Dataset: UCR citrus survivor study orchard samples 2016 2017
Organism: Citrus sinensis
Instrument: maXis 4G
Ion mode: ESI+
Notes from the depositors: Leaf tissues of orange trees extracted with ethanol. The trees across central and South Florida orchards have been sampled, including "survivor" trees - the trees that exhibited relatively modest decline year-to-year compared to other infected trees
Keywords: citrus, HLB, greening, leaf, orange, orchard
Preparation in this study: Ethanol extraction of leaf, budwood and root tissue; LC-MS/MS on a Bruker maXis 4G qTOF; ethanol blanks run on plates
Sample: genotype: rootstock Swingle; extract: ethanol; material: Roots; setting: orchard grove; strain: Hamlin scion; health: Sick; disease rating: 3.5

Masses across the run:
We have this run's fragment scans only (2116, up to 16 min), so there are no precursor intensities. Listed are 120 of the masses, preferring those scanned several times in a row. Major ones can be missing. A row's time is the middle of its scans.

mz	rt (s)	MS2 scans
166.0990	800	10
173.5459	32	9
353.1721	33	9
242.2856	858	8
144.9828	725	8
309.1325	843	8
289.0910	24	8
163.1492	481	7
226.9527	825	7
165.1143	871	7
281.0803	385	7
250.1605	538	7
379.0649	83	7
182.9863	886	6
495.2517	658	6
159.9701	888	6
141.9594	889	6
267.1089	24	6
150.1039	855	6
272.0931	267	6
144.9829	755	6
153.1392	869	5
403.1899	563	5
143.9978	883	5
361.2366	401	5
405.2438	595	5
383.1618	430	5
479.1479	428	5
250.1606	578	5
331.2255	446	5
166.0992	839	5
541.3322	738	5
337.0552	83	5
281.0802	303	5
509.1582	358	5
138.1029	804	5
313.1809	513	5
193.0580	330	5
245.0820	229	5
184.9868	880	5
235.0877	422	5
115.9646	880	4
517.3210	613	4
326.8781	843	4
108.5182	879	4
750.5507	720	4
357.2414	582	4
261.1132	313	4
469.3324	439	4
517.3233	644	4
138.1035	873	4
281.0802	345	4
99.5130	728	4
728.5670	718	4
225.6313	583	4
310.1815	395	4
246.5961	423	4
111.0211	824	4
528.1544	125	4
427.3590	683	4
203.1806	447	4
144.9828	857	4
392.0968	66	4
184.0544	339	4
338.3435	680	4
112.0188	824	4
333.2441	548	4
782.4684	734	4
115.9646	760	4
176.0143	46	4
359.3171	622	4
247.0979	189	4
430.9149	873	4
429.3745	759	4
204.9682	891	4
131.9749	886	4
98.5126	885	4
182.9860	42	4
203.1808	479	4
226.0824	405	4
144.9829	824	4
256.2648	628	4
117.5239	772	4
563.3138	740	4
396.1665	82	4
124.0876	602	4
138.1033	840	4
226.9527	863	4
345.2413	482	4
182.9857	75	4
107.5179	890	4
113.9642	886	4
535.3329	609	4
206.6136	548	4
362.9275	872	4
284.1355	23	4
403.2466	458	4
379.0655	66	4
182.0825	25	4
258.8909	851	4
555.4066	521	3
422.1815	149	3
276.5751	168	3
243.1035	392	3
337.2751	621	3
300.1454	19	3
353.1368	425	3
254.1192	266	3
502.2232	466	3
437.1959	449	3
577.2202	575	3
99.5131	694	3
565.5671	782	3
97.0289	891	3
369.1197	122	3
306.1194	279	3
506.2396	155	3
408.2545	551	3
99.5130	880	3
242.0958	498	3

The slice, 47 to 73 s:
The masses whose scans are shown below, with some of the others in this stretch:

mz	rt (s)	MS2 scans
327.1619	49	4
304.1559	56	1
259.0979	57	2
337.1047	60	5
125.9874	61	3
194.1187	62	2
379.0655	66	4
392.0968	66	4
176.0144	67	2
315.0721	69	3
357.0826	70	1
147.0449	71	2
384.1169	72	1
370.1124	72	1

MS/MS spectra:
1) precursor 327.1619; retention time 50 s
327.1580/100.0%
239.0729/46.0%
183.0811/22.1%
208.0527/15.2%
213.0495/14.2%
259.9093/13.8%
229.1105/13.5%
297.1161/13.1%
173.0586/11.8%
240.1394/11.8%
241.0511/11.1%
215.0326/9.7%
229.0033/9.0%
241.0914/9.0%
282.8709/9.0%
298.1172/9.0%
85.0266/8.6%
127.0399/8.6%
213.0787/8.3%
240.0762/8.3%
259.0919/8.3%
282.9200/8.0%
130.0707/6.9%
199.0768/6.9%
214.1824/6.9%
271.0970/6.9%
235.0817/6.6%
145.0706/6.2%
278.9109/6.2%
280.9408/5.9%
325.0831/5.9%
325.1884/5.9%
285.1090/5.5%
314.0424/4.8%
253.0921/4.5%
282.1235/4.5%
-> Tentative composition C20H23O4+. A better scan would help confirm this.

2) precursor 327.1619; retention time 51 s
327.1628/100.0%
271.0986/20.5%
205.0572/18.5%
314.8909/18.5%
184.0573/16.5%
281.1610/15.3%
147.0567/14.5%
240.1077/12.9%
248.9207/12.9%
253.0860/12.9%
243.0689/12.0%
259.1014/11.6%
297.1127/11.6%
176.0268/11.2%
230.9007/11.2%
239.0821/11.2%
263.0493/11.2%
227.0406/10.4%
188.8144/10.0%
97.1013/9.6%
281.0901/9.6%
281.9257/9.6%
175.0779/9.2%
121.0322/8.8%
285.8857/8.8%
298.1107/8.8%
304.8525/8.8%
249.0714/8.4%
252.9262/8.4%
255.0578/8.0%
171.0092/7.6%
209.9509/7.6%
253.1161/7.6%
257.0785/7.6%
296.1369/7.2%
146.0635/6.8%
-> Tentative composition C20H23O4+. A better scan would help confirm this.

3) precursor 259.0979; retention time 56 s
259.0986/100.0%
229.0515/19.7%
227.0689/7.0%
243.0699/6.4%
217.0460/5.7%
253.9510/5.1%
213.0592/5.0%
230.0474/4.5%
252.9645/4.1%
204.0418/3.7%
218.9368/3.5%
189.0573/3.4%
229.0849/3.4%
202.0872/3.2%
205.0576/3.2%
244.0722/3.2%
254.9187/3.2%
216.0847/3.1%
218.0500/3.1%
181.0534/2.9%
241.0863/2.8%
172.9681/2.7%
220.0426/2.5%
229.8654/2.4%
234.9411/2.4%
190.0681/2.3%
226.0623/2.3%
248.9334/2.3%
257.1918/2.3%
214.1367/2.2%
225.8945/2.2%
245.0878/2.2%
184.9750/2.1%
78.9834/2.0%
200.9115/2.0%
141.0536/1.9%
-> Tentative composition C15H15O4+.

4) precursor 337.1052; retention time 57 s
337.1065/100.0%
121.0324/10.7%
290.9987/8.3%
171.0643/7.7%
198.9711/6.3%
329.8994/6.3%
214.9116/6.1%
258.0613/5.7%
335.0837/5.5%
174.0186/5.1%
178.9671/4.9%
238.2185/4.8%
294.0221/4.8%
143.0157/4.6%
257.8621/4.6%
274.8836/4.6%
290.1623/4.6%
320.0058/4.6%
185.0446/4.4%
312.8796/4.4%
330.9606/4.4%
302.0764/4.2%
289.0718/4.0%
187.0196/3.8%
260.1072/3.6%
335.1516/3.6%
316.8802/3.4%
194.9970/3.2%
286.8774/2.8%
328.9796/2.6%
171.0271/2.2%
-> Tentative composition C18H18NaO5+. A better scan would help confirm this.

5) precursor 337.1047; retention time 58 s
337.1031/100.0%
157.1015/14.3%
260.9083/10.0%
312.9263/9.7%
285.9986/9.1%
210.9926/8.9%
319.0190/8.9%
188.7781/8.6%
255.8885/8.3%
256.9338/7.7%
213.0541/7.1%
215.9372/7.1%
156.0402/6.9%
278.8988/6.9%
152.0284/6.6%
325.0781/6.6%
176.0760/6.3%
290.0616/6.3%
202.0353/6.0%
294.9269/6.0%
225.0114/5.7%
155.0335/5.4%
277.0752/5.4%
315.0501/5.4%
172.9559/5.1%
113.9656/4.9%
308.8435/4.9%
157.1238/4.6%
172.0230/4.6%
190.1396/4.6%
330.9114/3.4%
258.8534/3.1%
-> Tentative composition C18H18NaO5+. A better scan would help confirm this.

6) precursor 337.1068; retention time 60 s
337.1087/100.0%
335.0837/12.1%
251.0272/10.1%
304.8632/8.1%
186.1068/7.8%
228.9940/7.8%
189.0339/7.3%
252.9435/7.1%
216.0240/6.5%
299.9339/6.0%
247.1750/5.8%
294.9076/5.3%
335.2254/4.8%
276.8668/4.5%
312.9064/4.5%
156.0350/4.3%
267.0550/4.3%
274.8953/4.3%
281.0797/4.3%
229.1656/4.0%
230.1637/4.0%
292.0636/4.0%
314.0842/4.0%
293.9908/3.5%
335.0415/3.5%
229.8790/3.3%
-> Tentative composition C18H18NaO5+. A better scan would help confirm this.

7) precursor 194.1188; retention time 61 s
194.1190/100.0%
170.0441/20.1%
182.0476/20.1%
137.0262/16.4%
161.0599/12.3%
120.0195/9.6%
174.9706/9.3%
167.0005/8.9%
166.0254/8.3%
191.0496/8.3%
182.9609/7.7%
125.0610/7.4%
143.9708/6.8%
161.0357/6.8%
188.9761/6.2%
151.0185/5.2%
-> Tentative composition C11H16NO2+. A better scan would help confirm this.

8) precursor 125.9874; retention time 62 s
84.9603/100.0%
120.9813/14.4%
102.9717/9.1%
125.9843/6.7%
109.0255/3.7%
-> Reads as calcium adduct ion (CaC3H4NO2+).

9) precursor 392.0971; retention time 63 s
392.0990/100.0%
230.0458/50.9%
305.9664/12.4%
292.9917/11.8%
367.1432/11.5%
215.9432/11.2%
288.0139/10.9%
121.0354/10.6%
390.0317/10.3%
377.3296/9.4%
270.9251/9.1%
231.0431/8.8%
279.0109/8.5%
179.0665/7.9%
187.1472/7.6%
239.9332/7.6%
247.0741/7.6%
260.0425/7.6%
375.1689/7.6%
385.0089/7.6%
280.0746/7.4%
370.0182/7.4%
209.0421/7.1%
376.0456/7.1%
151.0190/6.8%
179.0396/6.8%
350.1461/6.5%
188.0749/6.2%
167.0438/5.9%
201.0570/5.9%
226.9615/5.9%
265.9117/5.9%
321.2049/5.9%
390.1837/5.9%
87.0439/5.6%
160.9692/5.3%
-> Tentative composition C16H19NNaO9+. A better scan would help confirm this.

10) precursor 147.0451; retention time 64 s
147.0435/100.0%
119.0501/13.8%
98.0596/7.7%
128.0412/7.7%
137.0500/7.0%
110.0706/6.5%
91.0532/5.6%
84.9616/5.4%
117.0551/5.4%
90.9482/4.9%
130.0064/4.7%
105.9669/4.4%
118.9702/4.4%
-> The ion is C9H7O2+. A better scan would help confirm this.

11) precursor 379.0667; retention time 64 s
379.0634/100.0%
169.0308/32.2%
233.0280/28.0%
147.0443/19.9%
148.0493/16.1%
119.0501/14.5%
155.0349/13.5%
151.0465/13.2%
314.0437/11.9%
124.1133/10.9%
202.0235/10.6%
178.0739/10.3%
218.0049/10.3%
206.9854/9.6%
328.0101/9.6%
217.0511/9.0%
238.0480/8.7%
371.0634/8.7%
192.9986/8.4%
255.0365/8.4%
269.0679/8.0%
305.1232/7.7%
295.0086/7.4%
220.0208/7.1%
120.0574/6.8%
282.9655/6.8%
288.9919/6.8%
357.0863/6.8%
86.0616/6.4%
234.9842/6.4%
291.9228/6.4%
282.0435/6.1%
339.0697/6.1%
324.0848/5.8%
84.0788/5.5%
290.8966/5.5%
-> Precursor loses C2H8NO4P to 238.0480. Low-mass fragments fit 124.1133 C8H14N+, 86.0616 C4H8NO+.

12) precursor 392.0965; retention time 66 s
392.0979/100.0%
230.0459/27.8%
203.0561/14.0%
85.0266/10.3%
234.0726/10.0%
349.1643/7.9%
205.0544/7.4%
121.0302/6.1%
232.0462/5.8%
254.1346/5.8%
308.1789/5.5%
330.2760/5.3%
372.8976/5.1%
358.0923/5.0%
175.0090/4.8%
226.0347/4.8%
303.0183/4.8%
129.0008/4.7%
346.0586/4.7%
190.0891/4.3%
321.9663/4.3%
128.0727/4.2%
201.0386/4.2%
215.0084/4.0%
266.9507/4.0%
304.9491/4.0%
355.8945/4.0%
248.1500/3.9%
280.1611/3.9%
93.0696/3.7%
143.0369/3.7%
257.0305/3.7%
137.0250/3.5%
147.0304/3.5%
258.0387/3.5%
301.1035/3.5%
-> Ion C16H19NNaO9+, likely [M+Na]+ of C16H19NO9; structure open. A better scan would help confirm this.
Peak assignments:
85.0266 C2H6NaO2+
93.0696 C7H9+
121.0302 C7H5O2+
137.0250 C7H5O3+
147.0304 C5H7O5+
203.0561 C8H11O6+
230.0459 C12H8NO4+
232.0462 C8H10NO7+
257.0305 C10H9O8+
301.1035 C15H18NaO5+ (CHNO4 lost)
392.0979 C16H19NNaO9+ precursor
Chance of each structure for C16H19NO9 [M+Na]+:
O=C(O)CC1(OC2OC(CO)C(O)C(O)C2O)C(=O)Nc2ccccc21 (0.13)
none of these (0.87)

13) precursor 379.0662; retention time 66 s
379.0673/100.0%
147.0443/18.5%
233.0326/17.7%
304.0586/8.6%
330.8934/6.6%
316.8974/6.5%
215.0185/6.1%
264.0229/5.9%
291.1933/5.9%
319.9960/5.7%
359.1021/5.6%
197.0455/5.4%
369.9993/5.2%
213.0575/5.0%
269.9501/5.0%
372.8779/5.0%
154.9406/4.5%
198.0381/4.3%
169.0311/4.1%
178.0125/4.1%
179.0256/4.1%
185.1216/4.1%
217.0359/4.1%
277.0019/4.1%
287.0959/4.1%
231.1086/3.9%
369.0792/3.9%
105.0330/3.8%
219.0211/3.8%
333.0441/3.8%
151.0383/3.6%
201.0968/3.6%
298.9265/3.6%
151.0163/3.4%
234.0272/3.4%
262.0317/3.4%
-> Tentative composition C15H16NaO10+. A better scan would help confirm this.

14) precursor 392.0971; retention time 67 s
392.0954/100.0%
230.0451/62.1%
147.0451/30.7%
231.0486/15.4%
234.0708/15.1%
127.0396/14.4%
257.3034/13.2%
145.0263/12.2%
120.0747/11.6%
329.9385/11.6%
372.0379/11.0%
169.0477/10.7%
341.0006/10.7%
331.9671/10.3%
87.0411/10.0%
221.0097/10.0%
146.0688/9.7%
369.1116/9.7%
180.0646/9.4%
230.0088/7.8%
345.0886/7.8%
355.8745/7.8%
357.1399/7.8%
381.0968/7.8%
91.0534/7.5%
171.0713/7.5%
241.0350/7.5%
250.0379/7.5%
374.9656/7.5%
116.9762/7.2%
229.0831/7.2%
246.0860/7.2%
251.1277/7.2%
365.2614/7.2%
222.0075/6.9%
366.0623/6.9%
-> The ion is C16H19NNaO9+. A better scan would help confirm this.

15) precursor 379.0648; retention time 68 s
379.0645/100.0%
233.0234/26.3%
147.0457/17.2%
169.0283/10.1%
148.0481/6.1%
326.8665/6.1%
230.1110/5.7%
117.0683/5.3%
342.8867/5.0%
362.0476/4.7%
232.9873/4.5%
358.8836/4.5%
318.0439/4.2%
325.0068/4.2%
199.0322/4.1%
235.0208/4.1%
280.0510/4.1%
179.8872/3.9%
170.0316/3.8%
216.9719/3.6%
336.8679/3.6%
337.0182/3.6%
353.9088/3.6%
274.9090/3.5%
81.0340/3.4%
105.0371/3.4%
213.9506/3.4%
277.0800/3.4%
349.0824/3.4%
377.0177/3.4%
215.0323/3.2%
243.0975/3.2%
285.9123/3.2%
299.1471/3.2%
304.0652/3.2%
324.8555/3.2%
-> Tentative composition C15H16NaO10+. A better scan would help confirm this.

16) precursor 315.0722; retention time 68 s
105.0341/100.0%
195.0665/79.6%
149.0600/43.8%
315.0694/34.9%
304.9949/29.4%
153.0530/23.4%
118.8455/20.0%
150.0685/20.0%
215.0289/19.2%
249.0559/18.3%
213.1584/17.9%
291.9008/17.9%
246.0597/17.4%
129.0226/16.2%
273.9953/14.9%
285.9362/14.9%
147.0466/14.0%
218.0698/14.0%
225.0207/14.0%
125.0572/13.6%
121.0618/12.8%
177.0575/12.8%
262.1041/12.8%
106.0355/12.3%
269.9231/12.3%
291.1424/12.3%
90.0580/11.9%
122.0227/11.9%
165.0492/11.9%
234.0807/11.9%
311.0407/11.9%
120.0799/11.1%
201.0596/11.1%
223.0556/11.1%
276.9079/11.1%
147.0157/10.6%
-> Tentative composition C14H11N4O5+. A better scan would help confirm this.

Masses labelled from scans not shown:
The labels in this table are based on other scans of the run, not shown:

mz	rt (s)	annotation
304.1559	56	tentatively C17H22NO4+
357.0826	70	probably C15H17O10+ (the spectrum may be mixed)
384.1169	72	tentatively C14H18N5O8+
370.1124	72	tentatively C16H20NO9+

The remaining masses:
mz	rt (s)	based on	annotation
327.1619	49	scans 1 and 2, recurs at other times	tentatively C20H23O4+ (perhaps background, or a peak's tail)
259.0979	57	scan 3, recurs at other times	tentatively C15H15O4+ (perhaps background, or a peak's tail)
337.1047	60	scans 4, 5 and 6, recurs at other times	tentatively C18H18NaO5+ (perhaps background, or a peak's tail)
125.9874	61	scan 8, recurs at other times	probably a calcium adduct ion (perhaps background, or a peak's tail)
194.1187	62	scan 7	tentatively C11H16NO2+
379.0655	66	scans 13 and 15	tentatively C15H16NaO10+
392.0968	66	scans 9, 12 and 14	probably C16H19NO9 [M+Na]+
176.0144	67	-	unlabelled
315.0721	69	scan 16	tentatively C14H11N4O5+
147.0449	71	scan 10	probably C9H7O2+